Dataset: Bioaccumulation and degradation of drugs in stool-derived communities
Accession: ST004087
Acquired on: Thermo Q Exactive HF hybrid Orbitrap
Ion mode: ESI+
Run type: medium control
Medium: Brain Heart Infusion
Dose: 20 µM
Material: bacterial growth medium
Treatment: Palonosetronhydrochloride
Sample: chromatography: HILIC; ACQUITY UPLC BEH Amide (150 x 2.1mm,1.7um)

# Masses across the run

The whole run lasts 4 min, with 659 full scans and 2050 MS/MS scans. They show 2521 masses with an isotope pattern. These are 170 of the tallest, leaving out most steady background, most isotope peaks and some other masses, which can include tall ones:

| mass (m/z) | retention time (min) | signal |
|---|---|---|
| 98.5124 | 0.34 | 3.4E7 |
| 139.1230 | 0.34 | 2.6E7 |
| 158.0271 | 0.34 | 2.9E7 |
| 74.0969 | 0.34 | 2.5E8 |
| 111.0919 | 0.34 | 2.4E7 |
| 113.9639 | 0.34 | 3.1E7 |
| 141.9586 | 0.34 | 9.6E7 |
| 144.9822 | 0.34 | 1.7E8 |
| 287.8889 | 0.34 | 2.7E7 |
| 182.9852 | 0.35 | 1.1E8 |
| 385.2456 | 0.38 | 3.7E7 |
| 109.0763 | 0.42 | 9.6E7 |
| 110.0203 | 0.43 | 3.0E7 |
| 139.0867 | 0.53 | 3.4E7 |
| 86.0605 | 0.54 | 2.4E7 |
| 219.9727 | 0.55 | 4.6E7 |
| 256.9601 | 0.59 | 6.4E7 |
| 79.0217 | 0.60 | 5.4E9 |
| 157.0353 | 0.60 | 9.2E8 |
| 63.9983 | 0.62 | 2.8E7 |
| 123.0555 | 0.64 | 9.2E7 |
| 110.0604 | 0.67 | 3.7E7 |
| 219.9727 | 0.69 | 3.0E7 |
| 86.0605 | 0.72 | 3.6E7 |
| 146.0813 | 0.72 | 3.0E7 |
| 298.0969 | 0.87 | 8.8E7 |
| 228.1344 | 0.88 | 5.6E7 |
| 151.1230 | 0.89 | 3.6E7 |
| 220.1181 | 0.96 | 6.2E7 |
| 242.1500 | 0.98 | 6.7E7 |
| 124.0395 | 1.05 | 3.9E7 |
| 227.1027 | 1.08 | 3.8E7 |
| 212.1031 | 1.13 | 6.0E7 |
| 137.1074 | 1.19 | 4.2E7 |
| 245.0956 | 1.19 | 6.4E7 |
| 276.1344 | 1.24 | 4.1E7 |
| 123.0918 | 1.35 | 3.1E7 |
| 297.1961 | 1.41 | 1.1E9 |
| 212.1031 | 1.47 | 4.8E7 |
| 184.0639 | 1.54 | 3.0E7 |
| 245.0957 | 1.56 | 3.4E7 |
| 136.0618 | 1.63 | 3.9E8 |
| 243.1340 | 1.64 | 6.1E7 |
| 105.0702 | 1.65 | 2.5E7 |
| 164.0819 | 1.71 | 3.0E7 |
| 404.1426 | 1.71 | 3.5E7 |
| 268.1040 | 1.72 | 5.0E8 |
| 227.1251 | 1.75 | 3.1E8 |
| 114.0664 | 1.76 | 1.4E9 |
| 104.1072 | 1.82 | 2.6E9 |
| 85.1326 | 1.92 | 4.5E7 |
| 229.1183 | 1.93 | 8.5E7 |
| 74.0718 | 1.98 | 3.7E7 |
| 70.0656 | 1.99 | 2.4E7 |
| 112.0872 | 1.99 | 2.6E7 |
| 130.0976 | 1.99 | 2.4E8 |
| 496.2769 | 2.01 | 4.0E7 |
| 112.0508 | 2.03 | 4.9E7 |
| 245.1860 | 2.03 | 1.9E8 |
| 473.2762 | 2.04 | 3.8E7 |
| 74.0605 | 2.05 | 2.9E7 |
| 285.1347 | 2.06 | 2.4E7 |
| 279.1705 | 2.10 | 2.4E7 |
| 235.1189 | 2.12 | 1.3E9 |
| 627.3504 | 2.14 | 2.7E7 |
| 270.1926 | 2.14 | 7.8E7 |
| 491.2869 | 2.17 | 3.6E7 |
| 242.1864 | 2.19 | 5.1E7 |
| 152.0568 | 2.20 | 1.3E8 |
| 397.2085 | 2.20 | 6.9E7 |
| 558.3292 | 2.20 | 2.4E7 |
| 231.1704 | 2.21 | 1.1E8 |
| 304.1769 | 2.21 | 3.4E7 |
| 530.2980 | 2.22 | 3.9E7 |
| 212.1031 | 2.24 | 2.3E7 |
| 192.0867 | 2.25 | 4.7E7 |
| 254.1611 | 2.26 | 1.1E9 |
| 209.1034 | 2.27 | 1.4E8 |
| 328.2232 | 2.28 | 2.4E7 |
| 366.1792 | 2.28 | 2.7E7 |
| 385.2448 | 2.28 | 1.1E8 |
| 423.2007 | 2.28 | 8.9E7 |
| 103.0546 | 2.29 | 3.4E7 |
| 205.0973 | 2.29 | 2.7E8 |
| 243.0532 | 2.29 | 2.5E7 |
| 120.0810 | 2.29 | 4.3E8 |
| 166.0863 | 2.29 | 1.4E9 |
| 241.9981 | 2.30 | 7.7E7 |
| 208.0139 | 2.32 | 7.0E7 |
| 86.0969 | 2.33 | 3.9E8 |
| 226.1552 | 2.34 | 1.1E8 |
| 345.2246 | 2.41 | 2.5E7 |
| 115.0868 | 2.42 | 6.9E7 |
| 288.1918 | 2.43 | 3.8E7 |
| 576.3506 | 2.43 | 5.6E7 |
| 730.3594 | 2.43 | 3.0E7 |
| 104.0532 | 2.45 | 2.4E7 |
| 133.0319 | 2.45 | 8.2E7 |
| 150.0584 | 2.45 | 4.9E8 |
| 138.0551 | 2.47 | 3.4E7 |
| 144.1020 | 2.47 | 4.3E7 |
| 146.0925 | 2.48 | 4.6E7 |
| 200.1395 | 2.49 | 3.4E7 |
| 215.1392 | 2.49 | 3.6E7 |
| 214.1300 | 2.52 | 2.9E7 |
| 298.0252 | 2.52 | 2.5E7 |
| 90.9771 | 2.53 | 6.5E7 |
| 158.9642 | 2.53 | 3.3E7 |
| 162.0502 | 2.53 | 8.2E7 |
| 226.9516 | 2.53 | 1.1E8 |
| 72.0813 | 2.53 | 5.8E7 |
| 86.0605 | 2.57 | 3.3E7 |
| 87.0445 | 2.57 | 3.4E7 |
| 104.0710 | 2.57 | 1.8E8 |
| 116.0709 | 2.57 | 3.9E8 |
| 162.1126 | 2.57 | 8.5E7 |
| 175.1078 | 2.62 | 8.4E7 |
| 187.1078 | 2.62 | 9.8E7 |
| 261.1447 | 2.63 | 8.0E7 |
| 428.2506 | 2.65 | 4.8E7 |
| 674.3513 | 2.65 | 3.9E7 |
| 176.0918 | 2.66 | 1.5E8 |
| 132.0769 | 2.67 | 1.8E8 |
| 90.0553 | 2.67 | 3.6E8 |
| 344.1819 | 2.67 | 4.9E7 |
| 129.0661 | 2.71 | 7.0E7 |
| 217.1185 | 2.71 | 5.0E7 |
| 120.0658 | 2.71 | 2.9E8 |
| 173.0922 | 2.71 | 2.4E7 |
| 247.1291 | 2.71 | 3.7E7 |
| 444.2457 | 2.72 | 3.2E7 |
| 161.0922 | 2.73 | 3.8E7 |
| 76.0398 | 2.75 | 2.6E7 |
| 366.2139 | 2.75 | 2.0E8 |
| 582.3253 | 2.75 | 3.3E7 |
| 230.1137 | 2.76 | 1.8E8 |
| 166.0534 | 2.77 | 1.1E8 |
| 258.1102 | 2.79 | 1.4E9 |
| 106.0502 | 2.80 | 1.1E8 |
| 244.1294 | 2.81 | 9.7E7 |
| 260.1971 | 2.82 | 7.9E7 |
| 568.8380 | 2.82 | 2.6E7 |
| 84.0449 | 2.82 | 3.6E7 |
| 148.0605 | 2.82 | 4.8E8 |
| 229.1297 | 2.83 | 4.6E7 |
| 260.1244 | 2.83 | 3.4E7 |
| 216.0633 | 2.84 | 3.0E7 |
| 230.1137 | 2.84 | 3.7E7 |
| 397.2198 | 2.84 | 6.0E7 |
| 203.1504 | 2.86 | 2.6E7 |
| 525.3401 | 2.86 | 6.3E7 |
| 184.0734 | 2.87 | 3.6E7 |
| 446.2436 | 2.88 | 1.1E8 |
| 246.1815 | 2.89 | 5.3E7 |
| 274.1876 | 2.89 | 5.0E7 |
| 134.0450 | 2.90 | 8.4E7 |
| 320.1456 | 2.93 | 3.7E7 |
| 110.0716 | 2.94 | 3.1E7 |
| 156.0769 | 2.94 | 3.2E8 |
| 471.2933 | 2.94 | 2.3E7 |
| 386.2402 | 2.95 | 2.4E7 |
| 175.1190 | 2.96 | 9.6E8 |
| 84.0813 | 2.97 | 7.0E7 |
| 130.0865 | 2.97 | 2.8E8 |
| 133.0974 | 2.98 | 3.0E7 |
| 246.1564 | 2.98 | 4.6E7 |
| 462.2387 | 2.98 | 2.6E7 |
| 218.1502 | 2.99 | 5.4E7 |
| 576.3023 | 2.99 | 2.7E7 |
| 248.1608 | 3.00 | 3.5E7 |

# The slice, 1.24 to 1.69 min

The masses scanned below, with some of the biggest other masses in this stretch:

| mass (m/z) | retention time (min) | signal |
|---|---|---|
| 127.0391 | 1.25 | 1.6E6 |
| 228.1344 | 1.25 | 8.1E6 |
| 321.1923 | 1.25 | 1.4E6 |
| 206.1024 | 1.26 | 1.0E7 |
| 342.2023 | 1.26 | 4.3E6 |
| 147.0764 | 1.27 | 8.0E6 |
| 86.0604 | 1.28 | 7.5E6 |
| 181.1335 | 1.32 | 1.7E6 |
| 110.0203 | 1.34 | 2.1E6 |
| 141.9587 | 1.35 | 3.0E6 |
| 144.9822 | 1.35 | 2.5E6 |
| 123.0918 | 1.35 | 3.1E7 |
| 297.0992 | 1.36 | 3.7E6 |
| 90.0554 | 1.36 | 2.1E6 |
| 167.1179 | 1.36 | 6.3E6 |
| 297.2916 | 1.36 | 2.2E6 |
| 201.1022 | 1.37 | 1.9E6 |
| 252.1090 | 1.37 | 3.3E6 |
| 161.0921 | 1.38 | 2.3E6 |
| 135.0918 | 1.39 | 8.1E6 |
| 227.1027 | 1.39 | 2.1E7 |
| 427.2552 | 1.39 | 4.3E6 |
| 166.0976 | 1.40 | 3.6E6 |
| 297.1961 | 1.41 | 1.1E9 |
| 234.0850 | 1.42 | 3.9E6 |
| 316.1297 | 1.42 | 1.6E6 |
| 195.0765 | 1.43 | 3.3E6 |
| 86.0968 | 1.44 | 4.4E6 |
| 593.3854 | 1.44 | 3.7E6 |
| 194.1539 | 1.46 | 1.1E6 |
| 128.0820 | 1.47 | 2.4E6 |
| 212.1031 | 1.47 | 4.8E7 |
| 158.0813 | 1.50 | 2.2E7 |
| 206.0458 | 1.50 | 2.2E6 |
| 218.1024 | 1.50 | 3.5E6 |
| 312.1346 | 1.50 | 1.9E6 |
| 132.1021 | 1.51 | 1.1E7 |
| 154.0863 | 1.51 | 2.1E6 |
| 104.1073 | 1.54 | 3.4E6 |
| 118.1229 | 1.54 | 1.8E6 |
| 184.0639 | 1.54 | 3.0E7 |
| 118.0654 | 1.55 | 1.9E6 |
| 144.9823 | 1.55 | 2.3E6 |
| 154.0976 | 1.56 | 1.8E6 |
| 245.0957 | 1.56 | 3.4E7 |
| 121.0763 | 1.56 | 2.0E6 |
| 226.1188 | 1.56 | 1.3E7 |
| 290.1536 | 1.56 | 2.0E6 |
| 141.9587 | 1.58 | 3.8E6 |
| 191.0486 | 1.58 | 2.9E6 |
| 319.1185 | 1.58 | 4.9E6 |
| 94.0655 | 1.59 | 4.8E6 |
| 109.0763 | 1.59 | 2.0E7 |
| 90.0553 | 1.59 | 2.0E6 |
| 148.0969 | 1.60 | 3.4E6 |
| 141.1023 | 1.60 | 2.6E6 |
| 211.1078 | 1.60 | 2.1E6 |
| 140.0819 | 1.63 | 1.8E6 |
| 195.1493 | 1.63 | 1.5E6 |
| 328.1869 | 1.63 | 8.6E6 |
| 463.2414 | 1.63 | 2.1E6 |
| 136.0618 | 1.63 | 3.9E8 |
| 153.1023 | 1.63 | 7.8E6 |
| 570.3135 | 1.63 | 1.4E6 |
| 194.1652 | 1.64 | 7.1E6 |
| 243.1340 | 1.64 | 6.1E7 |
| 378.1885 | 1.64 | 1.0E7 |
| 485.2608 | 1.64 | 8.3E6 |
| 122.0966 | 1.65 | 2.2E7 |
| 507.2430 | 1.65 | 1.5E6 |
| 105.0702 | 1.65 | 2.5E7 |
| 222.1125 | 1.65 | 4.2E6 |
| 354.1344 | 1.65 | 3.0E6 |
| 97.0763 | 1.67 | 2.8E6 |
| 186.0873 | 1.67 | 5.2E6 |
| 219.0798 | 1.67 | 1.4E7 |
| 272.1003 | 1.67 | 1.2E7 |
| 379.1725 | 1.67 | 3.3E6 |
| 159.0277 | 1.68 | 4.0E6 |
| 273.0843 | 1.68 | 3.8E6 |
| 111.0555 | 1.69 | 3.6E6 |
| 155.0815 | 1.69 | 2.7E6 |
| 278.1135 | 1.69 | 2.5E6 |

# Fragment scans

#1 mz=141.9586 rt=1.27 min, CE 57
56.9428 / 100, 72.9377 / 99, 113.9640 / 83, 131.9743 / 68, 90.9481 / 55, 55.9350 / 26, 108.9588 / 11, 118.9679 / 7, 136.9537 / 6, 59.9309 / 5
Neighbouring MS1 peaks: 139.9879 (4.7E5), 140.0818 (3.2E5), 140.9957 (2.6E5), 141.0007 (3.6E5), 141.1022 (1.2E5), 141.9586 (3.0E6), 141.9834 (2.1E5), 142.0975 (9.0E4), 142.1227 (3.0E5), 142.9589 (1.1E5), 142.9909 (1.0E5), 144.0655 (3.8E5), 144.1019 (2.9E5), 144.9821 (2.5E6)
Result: Reads as inorganic or metal-containing ion.

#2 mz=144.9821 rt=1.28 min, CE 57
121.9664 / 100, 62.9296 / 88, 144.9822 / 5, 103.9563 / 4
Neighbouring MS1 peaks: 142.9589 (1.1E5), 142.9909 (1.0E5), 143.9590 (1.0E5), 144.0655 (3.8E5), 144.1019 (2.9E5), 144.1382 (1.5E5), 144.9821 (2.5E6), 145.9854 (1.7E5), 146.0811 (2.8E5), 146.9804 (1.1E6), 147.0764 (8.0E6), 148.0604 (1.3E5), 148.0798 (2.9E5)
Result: Reads as inorganic or metal-containing ion.

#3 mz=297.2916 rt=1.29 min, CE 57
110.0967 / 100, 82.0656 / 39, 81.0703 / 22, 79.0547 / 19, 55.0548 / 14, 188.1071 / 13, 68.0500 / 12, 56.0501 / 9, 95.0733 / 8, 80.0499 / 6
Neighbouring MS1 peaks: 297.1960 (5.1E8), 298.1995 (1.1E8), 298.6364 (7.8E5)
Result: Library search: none. No formula scored well. By mass alone: 110.0967 C7H12N+, 82.0656 C5H8N+, 81.0703 C6H9+, 80.0499 C5H6N+, 79.0547 C6H7+, 68.0500 C4H6N+, 56.0501 C3H6N+, 55.0548 C4H7+. The spectrum may be mixed.

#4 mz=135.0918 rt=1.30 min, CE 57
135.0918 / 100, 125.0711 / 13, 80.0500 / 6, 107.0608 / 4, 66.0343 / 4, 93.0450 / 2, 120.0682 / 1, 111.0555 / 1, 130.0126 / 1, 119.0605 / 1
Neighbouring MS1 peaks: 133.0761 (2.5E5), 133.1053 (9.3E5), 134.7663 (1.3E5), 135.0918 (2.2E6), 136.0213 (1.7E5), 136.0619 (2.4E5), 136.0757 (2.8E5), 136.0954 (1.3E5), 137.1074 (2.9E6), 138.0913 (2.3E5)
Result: C8H11N2+; most likely C8H10N2 as [M+H]+. No structure assigned.
Fragment ions: m/z 135.0918 C8H11N2+ precursor; m/z 119.0605 C7H7N2+ loss of CH4; m/z 107.0608 C6H7N2+ loss of C2H4; m/z 93.0450 C5H5N2+ loss of C3H6; m/z 80.0500 C5H6N+ loss of C3H5N; m/z 66.0343 C4H4N+ loss of C4H7N
Structure candidates for C8H10N2 [M+H]+, most likely first: 5,6,7,8-tetrahydroquinoxaline, c1cnc2c(n1)CCCC2 0.12; 2-Allyl-6-methylpyrazine, C=CCc1cncc(C)n1 0.06; something else 0.82

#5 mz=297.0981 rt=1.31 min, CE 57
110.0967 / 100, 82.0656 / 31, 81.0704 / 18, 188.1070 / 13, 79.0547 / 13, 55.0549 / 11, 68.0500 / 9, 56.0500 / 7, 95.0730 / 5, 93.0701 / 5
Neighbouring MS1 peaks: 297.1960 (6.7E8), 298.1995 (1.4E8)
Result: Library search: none. Ranked ion formulas (unconfirmed): C15H13N4O3+, score 0.46. By mass alone: 110.0967 C7H12N+, 82.0656 C5H8N+, 81.0704 C6H9+, 79.0547 C6H7+, 68.0500 C4H6N+, 56.0500 C3H6N+. The spectrum may be mixed.

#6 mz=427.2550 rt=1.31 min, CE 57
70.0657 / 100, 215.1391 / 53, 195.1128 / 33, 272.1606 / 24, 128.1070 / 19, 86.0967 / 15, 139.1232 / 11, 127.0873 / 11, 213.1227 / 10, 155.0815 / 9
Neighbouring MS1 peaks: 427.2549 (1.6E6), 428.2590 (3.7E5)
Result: C20H35N4O6+; most likely C20H34N4O6 as [M+H]+. No structure assigned.
Fragment ions: m/z 272.1606 C12H22N3O4+ loss of C8H13NO2; m/z 215.1391 C10H19N2O3+; m/z 195.1128 C10H15N2O2+; m/z 155.0815 C7H11N2O2+; m/z 139.1232 C8H15N2+; m/z 128.1070 C7H14NO+; m/z 127.0873 C6H11N2O+; m/z 86.0967 C5H12N+; m/z 70.0657 C4H8N+
Structure candidates for C20H34N4O6 [M+H]+, most likely first: CC(=O)NC(CC(C)C)C(=O)NCC(=O)N1CCCC1C(=O)NC(C(=O)O)C(C)C (in silico) 0.12; something else 0.88

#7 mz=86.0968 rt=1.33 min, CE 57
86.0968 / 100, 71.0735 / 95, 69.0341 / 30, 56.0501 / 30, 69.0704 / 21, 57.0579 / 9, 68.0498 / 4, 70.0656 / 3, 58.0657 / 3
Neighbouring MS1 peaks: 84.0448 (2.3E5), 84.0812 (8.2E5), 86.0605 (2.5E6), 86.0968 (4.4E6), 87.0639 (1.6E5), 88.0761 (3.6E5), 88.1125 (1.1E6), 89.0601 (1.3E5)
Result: Tentative composition C5H12N+.
Fragment ions: m/z 86.0968 C5H12N+ precursor; m/z 69.0704 C5H9+ loss of NH3; m/z 56.0501 C3H6N+ loss of C2H6
Structure candidates, most likely first: n,n,n-trimethylethenaminium, C=C[N+](C)(C)C as [M]+ 0.17; diethyl(methanidylidene)azanium, [CH-]=[N+](CC)CC as [M+H]+ 0.07; N-ethenyl-N-methylethanamine, C=CN(C)CC as [M+H]+ 0.03; something else 0.73

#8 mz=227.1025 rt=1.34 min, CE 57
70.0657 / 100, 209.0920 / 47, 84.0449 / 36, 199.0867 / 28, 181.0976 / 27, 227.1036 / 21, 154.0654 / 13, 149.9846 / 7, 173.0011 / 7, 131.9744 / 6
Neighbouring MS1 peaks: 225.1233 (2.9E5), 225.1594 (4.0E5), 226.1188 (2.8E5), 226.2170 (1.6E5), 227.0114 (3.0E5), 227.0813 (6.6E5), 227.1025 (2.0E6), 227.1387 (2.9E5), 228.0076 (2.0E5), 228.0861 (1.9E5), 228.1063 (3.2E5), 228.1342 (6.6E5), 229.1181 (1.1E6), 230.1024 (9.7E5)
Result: Tentatively Cyclo(Pro-Glu), O=C(O)CCC1NC(=O)C2CCCN2C1=O or a related isomer (C10H14N2O4, [M+H]+). Class: Carboxylic acids and derivatives.
Fragment ions: m/z 227.1036 C10H15N2O4+ precursor; m/z 209.0920 C10H13N2O3+ loss of H2O; m/z 181.0976 C9H13N2O2+ loss of CH2O2; m/z 84.0449 C4H6NO+ loss of C6H9NO3; m/z 70.0657 C4H8N+ loss of C6H7NO4

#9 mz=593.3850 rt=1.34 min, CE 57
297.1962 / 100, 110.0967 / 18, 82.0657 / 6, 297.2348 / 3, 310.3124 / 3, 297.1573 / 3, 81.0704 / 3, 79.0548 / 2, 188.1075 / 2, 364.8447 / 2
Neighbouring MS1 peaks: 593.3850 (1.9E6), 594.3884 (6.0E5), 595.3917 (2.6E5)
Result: Tentatively Palonosetron, O=C1c2cccc3c2C(CCC3)CN1C1CN2CCC1CC2 (C19H24N2O, [2M+H]+). This ion alone may not settle the call.
Fragment ions: m/z 297.1962 C19H25N2O+; m/z 110.0967 C7H12N+; m/z 82.0657 C5H8N+

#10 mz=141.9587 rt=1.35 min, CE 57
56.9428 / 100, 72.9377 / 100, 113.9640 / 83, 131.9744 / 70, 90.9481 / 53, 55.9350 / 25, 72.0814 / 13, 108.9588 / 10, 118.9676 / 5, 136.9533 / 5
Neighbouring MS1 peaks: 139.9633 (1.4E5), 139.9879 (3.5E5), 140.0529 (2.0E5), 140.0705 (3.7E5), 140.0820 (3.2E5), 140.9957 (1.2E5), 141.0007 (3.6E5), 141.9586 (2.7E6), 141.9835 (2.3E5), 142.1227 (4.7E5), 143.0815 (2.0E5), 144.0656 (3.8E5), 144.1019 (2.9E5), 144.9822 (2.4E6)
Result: Reads as inorganic or metal-containing ion.

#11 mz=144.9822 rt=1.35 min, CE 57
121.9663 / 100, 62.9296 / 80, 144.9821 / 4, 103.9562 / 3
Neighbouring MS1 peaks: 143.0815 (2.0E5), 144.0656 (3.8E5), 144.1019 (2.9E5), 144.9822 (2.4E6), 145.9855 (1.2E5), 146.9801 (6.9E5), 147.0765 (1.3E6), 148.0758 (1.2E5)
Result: Reads as inorganic or metal-containing ion.

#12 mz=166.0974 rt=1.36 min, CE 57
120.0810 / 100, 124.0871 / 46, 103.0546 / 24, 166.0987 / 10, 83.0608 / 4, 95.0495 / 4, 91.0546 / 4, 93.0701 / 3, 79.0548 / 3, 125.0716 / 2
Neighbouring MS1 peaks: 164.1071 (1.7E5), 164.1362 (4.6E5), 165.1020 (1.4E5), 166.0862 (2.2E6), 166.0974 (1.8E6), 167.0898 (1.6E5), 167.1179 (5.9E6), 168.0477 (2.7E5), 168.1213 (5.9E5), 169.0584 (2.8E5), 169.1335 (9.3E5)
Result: C8H12N3O+; most likely C8H11N3O as [M+H]+. No structure assigned. The spectrum may be mixed.

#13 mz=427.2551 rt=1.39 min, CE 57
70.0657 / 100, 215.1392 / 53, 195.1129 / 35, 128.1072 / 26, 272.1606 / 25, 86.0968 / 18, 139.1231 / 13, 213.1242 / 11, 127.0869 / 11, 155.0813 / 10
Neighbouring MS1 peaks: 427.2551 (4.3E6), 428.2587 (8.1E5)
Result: C20H35N4O6+; most likely C20H34N4O6 as [M+H]+. No structure assigned. Class: Polypeptides.
Fragment ions: m/z 272.1606 C12H22N3O4+ loss of C8H13NO2; m/z 215.1392 C10H19N2O3+; m/z 213.1242 C10H17N2O3+; m/z 195.1129 C10H15N2O2+; m/z 155.0813 C7H11N2O2+; m/z 139.1231 C8H15N2+; m/z 128.1072 C7H14NO+; m/z 127.0869 C6H11N2O+; m/z 86.0968 C5H12N+; m/z 70.0657 C4H8N+
Structure candidates for C20H34N4O6 [M+H]+, most likely first: CC(=O)NC(CC(C)C)C(=O)NCC(=O)N1CCCC1C(=O)NC(C(=O)O)C(C)C (in silico) 0.12; something else 0.88

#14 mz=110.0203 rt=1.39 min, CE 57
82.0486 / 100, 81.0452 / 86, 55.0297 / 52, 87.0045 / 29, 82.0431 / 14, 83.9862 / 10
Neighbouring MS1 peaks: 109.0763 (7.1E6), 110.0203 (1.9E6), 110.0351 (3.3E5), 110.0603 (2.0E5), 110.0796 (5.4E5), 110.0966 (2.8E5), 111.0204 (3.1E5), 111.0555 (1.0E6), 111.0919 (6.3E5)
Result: Reads as inorganic or metal-containing ion. This scan alone may not settle the call.

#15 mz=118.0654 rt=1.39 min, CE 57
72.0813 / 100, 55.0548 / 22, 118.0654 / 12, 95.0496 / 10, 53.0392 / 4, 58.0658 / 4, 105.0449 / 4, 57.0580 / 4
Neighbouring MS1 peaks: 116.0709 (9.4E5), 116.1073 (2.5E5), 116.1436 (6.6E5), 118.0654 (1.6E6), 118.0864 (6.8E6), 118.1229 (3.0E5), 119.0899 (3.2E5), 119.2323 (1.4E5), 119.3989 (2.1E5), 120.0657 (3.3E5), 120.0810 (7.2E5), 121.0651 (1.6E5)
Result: The ion is C8H8N+. This scan alone may not settle the call. Some main peaks are unassigned, so the spectrum may be mixed. The spectrum may be mixed.

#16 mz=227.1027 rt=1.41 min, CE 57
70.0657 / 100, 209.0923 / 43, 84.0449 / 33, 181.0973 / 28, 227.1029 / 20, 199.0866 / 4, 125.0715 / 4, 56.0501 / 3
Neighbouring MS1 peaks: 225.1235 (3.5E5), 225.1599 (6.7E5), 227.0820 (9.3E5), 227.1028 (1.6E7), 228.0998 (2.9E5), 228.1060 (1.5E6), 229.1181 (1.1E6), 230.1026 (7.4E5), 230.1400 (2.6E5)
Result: Tentatively Cyclo(Pro-Glu), O=C(O)CCC1NC(=O)C2CCCN2C1=O or a related isomer (C10H14N2O4, [M+H]+).
Fragment ions: m/z 227.1029 C10H15N2O4+ precursor; m/z 209.0923 C10H13N2O3+ loss of H2O; m/z 181.0973 C9H13N2O2+ loss of CH2O2; m/z 84.0449 C4H6NO+ loss of C6H9NO3; m/z 70.0657 C4H8N+ loss of C6H7NO4

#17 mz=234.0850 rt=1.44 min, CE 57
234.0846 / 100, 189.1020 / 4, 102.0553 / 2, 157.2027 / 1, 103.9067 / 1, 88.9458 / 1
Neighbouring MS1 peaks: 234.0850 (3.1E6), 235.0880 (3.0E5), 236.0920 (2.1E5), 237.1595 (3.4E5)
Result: Tentative composition C9H13N3NaO3+. This ion alone may not settle the call.

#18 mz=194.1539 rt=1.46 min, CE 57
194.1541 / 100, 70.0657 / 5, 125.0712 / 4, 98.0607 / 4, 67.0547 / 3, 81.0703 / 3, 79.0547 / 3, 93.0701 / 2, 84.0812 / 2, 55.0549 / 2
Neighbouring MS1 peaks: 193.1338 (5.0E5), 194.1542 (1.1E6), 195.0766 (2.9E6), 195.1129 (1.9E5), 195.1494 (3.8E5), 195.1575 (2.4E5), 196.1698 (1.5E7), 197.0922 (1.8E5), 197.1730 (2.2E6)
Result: C12H20NO+; most likely C12H19NO as [M+H]+. No structure assigned.
Fragment ions: m/z 194.1541 C12H20NO+ precursor; m/z 98.0607 C5H8NO+ loss of C7H12; m/z 93.0701 C7H9+ loss of C5H11NO; m/z 84.0812 C5H10N+ loss of C7H10O; m/z 81.0703 C6H9+ loss of C6H11NO; m/z 79.0547 C6H7+ loss of C6H13NO; m/z 70.0657 C4H8N+ loss of C8H12O; m/z 67.0547 C5H7+ loss of C7H13NO; m/z 55.0549 C4H7+ loss of C8H13NO
Structure candidates for C12H19NO [M+H]+, most likely first: 1-azatricyclo[7.3.1.05,13]tridecan-2-one, O=C1CCC2CCCC3CCCN1C32 0.15; 4-methyl-9-azatricyclo[7.3.0.03,5]dodecan-8-one, CC1C2CCC(=O)N3CCCC3CC12 0.06; C=CCC1CCCC(=O)N2CCCC12 0.05; something else 0.74

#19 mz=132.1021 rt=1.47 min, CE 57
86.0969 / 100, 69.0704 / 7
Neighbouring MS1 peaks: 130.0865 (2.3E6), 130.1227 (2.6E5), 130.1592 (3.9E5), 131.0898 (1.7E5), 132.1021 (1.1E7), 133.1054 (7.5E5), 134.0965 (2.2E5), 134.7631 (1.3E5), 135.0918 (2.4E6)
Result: Tentatively Isoleucine, CCC(C)C(N)C(=O)O or a related isomer (C6H13NO2, [M+H]+). Class: Carboxylic acids and derivatives.
Fragment ions: m/z 86.0969 C5H12N+ loss of CH2O2; m/z 69.0704 C5H9+ loss of CH5NO2

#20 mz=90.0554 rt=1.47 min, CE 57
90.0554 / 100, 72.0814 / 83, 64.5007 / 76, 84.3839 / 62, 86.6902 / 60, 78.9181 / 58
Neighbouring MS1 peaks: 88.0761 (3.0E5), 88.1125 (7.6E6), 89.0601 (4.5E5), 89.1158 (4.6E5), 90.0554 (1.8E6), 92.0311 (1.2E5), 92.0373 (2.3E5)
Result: Tentative composition C3H8NO2+. This scan alone may not settle the call. Some main peaks are unassigned, so the spectrum may be mixed.

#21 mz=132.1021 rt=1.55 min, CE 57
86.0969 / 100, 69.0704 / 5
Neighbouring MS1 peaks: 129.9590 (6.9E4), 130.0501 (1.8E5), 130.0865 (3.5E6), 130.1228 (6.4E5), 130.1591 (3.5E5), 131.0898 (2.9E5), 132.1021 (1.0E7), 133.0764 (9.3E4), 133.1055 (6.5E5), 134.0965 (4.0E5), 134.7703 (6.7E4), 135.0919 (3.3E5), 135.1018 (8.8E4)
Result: C6H14NO2+; most likely C6H13NO2 as [M+H]+. No structure assigned. Class: Carboxylic acids and derivatives.
Fragment ions: m/z 86.0969 C5H12N+ loss of CH2O2; m/z 69.0704 C5H9+ loss of CH5NO2
Structure candidates for C6H13NO2 [M+H]+, most likely first: Leucine, CC(C)CC(N)C(=O)O 0.34; Norleucine, CCCCC(N)C(=O)O 0.07; Isoleucine, CCC(C)C(N)C(=O)O 0.03; something else 0.56

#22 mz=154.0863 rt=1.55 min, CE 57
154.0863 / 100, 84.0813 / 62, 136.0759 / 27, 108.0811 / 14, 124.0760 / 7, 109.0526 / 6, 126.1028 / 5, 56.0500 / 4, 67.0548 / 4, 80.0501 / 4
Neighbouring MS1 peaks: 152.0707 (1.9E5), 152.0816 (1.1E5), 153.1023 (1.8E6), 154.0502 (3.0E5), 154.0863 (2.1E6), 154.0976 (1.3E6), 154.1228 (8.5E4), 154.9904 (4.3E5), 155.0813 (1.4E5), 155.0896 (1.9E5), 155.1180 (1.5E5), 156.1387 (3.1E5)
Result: C8H12NO2+; most likely C8H11NO2 as [M+H]+. No structure assigned.
Fragment ions: m/z 154.0863 C8H12NO2+ precursor; m/z 136.0759 C8H10NO+ loss of H2O; m/z 124.0760 C7H10NO+ loss of CH2O; m/z 109.0526 C6H7NO+•; m/z 108.0811 C7H10N+ loss of CH2O2; m/z 84.0813 C5H10N+ loss of C3H2O2; m/z 80.0501 C5H6N+ loss of C3H6O2; m/z 67.0548 C5H7+ loss of C3H5NO2; m/z 56.0500 C3H6N+ loss of C5H6O2

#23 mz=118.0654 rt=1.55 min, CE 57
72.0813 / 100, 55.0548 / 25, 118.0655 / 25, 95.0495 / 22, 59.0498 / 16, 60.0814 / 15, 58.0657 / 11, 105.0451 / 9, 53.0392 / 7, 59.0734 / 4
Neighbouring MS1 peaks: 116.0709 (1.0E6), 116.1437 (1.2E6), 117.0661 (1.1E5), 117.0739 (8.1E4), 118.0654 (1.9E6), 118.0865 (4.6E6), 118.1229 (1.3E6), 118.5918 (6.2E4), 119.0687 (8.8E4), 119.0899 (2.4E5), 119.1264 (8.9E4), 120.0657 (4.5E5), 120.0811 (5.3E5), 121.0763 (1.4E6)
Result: The ion is C8H8N+. This scan alone may not settle the call. Some main peaks are unassigned, so the spectrum may be mixed. The spectrum may be mixed.

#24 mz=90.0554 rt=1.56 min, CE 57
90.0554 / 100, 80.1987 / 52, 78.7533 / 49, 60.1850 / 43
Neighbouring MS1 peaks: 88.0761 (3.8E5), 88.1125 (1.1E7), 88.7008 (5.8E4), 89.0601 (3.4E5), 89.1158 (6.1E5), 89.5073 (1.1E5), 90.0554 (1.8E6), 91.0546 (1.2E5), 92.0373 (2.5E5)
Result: Tentative composition C3H8NO2+. This scan alone may not settle the call.

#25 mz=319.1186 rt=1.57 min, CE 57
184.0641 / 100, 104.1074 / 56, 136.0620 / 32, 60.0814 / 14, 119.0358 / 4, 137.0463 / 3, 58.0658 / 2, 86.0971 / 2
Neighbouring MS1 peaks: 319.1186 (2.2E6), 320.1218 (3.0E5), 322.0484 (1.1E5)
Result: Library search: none. No formula scored well. By mass alone: 136.0620 C5H6N5+, 104.1074 C5H14NO+, 60.0814 C3H10N+. Often a marker: 136.0620 (protonated adenine), 104.1074 (choline); isomers are possible.

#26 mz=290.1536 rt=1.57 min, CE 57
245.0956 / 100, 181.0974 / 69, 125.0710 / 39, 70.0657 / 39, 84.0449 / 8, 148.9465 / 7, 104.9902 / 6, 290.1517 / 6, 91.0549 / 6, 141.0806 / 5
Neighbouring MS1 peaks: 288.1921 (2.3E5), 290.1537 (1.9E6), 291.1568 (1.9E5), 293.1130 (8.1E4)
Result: Tentative composition C12H24N3O3S+.
Fragment ions: m/z 290.1517 C12H24N3O3S+ precursor; m/z 245.0956 C10H17N2O3S+ loss of C2H7N; m/z 181.0974 C9H13N2O2+; m/z 125.0710 C6H9N2O+ loss of C6H15NO2S; m/z 91.0549 C7H7+; m/z 84.0449 C4H6NO+; m/z 70.0657 C4H8N+

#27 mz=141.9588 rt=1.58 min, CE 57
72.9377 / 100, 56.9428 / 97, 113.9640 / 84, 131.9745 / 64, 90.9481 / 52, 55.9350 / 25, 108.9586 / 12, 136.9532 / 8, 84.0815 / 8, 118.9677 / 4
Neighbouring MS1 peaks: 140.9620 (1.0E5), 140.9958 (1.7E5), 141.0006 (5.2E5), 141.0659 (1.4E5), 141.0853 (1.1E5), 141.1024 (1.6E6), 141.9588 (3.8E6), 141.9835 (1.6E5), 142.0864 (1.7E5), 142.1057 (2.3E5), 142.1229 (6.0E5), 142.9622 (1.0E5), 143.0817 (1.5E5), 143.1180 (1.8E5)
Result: Reads as inorganic or metal-containing ion.

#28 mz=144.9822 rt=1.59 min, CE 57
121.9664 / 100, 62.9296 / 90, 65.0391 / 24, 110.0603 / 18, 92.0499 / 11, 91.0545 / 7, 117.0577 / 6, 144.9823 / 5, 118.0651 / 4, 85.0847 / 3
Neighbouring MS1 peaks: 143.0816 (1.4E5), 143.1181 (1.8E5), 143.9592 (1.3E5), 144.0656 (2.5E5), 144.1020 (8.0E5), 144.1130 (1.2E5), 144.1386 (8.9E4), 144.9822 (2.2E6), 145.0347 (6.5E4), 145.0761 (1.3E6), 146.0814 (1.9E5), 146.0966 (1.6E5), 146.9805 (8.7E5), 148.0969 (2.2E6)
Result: Reads as inorganic or metal-containing ion. This scan alone may not settle the call.

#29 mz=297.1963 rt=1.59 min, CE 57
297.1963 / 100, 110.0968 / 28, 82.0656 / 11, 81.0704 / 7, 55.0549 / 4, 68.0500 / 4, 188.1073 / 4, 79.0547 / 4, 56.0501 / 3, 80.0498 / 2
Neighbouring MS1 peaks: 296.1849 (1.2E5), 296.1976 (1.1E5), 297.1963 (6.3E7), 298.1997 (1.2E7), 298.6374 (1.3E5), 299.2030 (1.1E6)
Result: [M+H]+ of Palonosetron (C19H24N2O); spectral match. O=C1c2cccc3c2C(CCC3)CN1C1CN2CCC1CC2 Stereochemistry is not determined. Class: Isoquinolines and derivatives.
Fragment ions: m/z 297.1963 C19H25N2O+ precursor; m/z 188.1073 C12H14NO+ (*N1CC2CCCc3cccc(c32)C1=O); m/z 110.0968 C7H12N+ (*C1CN2CCC1CC2); m/z 82.0656 C5H8N+; m/z 81.0704 C6H9+; m/z 79.0547 C6H7+; m/z 68.0500 C4H6N+; m/z 56.0501 C3H6N+; m/z 55.0549 C4H7+

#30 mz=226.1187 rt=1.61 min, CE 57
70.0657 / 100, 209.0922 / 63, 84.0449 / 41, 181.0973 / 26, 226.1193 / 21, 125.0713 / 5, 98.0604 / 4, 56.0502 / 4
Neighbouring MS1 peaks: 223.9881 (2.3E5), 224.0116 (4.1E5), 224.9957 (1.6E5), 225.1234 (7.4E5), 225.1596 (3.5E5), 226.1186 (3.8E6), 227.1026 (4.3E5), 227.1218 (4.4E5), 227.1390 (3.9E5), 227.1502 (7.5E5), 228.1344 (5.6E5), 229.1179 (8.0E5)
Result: C10H16N3O3+; most likely C10H15N3O3 as [M+H]+. No structure assigned. Class: Carboxylic acids and derivatives.
Fragment ions: m/z 226.1193 C10H16N3O3+ precursor; m/z 209.0922 C10H13N2O3+ loss of NH3; m/z 181.0973 C9H13N2O2+ loss of CH3NO; m/z 125.0713 C6H9N2O+ loss of C4H7NO2; m/z 84.0449 C4H6NO+ loss of C6H10N2O2; m/z 70.0657 C4H8N+ loss of C6H8N2O3
Structure candidates for C10H15N3O3 [M+H]+, most likely first: NC(=O)CCC1NC(=O)C2CCCN2C1=O (in silico) 0.20; NC(=O)C1CCC(=O)N2CCCC2C(=O)N1 0.04; NC(=O)C1CCCN1C(=O)C1CCC(=O)N1 0.03; something else 0.73

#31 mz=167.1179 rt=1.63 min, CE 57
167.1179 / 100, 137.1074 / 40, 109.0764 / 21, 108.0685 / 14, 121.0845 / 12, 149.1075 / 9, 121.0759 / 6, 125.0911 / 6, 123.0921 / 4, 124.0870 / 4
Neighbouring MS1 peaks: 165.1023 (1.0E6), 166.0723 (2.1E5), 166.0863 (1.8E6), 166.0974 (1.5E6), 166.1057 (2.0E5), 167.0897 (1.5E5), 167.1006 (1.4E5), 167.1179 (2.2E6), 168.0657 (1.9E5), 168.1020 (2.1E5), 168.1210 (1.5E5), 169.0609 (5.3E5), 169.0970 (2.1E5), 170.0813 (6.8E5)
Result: The ion is C9H15N2O+.
Fragment ions: m/z 167.1179 C9H15N2O+ precursor; m/z 149.1075 C9H13N2+ loss of H2O; m/z 137.1074 C8H13N2+ loss of CH2O; m/z 123.0921 C7H11N2+ loss of C2H4O; m/z 121.0759 C7H9N2+ loss of C2H6O; m/z 109.0764 C6H9N2+ loss of C3H6O; m/z 108.0685 C6H8N2+•

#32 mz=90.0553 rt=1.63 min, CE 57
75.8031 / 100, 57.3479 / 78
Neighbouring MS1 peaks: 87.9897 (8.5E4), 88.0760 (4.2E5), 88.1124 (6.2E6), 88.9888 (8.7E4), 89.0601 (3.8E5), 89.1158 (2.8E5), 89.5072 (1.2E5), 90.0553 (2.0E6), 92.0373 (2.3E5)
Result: Tentative composition C3H8NO2+. This scan alone may not settle the call. Some main peaks are unassigned, so the spectrum may be mixed.

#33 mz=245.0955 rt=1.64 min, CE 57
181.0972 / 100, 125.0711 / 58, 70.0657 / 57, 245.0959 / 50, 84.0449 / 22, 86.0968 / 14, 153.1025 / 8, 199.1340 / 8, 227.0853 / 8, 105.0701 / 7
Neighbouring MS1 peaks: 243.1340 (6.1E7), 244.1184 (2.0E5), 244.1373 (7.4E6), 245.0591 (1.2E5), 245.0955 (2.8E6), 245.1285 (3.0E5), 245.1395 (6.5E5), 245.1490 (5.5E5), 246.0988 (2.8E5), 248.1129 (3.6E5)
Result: C10H17N2O3S+; most likely C10H16N2O3S as [M+H]+. No structure assigned.
Fragment ions: m/z 245.0959 C10H17N2O3S+ precursor; m/z 227.0853 C10H15N2O2S+ loss of H2O; m/z 181.0972 C9H13N2O2+ loss of CH4OS; m/z 153.1025 C8H13N2O+ loss of C2H4O2S; m/z 125.0711 C6H9N2O+ loss of C4H8O2S; m/z 105.0701 C8H9+ loss of C2H8N2O3S; m/z 86.0968 C5H12N+ loss of C5H5NO3S; m/z 84.0449 C4H6NO+ loss of C6H11NO2S; m/z 70.0657 C4H8N+ loss of C6H9NO3S
Structure candidates for C10H16N2O3S [M+H]+, most likely first: Cyclo(L-Pro-OMet), C[S+]([O-])CCC1NC(=O)C2CCCN2C1=O 0.49; something else 0.51

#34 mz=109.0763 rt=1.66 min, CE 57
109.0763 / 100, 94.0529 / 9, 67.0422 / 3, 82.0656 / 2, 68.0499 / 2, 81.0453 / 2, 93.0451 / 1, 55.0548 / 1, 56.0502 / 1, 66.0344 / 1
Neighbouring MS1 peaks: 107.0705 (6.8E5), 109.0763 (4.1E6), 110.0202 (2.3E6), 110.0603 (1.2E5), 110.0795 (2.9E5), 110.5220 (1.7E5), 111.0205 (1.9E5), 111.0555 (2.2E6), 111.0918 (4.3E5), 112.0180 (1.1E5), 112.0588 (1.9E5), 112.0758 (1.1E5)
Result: The ion is C6H9N2+. Class: Diazines.
Fragment ions: m/z 109.0763 C6H9N2+ precursor; m/z 94.0529 C5H6N2+•; m/z 93.0451 C5H5N2+ loss of CH4; m/z 82.0656 C5H8N+ loss of HCN; m/z 81.0453 C4H5N2+ loss of C2H4; m/z 68.0499 C4H6N+ loss of C2H3N; m/z 66.0344 C4H4N+ loss of C2H5N; m/z 56.0502 C3H6N+ loss of C3H3N; m/z 55.0548 C4H7+ loss of C2H2N2

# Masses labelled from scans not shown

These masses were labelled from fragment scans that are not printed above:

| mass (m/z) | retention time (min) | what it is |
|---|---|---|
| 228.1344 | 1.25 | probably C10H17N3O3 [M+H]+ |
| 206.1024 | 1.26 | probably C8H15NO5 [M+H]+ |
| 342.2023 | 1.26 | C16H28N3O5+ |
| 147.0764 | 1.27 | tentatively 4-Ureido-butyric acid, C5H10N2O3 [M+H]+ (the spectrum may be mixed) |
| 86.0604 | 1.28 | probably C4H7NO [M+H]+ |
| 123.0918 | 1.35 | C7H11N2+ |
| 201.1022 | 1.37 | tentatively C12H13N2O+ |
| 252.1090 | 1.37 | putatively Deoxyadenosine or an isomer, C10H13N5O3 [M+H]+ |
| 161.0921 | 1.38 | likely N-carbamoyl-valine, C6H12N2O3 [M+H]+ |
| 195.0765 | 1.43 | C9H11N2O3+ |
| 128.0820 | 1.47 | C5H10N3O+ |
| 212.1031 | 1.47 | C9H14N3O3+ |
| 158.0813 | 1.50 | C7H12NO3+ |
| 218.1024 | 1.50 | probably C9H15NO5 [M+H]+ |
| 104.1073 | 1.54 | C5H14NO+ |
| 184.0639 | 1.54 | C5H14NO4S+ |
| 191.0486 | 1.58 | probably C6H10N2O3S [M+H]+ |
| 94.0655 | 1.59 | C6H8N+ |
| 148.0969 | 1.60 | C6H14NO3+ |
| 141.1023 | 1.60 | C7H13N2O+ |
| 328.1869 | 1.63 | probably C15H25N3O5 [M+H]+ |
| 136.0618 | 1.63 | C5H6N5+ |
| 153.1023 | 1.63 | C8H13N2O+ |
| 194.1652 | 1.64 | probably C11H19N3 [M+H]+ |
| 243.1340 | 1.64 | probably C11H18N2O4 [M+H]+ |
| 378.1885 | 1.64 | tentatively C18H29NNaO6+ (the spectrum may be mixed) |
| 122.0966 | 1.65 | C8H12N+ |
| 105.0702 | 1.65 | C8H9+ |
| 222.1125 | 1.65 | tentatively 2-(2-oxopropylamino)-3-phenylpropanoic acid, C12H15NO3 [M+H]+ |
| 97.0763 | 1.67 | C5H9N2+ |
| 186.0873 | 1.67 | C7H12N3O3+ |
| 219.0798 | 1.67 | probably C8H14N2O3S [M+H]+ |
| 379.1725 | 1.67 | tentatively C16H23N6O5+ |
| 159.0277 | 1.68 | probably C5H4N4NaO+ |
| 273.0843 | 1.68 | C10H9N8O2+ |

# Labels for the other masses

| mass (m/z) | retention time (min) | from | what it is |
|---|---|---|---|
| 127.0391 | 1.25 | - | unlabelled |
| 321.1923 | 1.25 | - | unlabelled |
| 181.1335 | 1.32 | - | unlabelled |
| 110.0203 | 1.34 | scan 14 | probably an inorganic or metal-containing ion |
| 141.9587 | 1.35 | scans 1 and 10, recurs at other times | probably an inorganic or metal-containing ion (perhaps background, or a peak's tail) |
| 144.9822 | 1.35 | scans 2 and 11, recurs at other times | probably an inorganic or metal-containing ion (perhaps background, or a peak's tail) |
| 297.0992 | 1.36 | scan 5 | unlabelled |
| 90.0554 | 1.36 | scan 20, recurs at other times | tentatively C3H8NO2+ (the spectrum may be mixed) (perhaps background, or a peak's tail) |
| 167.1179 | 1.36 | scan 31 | C9H15N2O+ |
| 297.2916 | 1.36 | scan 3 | unlabelled |
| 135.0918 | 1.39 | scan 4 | probably C8H10N2 [M+H]+ |
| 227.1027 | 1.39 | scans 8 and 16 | tentatively Cyclo(Pro-Glu) or an isomer, C10H14N2O4 [M+H]+ |
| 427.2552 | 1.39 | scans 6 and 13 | probably C20H34N4O6 [M+H]+ |
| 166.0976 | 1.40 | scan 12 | probably C8H11N3O [M+H]+ (the spectrum may be mixed) |
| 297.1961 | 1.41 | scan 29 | putatively Palonosetron, C19H24N2O [M+H]+ |
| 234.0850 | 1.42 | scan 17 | tentatively C9H13N3NaO3+ |
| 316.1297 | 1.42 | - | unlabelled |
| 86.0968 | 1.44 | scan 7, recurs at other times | tentatively C5H12N+ (perhaps background, or a peak's tail) |
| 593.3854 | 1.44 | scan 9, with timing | probably [2M+H]+ of the molecule that gives 297.1961 (putatively Palonosetron) |
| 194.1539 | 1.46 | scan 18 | probably C12H19NO [M+H]+ |
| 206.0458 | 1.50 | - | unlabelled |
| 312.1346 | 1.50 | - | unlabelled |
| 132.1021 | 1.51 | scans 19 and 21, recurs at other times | tentatively Isoleucine or an isomer, C6H13NO2 [M+H]+ (perhaps background, or a peak's tail) |
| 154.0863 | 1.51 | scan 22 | probably C8H11NO2 [M+H]+ |
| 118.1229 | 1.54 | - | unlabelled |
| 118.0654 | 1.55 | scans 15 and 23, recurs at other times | probably C8H8N+ (the spectrum may be mixed) (perhaps background, or a peak's tail) |
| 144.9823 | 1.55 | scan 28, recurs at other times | probably an inorganic or metal-containing ion (perhaps background, or a peak's tail) |
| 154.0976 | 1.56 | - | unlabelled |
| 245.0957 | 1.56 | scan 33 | probably C10H16N2O3S [M+H]+ |
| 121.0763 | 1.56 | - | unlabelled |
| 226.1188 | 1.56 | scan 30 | probably C10H15N3O3 [M+H]+ |
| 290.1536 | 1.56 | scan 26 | tentatively C12H24N3O3S+ |
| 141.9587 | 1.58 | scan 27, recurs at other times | probably an inorganic or metal-containing ion (perhaps background, or a peak's tail) |
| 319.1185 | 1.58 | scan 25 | unlabelled |
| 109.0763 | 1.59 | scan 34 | C6H9N2+ |
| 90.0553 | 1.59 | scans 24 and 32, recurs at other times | tentatively C3H8NO2+ (perhaps background, or a peak's tail) |
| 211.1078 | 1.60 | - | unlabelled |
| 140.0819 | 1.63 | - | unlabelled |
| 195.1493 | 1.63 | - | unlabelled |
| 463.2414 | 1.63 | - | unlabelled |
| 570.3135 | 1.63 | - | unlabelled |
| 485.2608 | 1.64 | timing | probably [2M+H]+ of the molecule that gives 243.1340 (C11H18N2O4) |
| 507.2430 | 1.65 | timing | probably [2M+Na]+ of the molecule that gives 243.1340 (C11H18N2O4) |
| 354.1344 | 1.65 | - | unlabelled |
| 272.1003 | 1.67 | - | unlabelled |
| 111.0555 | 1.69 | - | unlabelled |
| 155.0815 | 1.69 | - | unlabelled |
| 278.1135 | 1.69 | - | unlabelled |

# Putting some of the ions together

- At 1.41 min, 2 masses probably come from one molecule, putatively Palonosetron (C19H24N2O): 297.1961 [M+H]+ and 593.3854 [2M+H]+.
- At 1.64 min, 3 masses probably come from one molecule, C11H18N2O4: 243.1340 [M+H]+, 485.2608 [2M+H]+ and 507.2430 [2M+Na]+.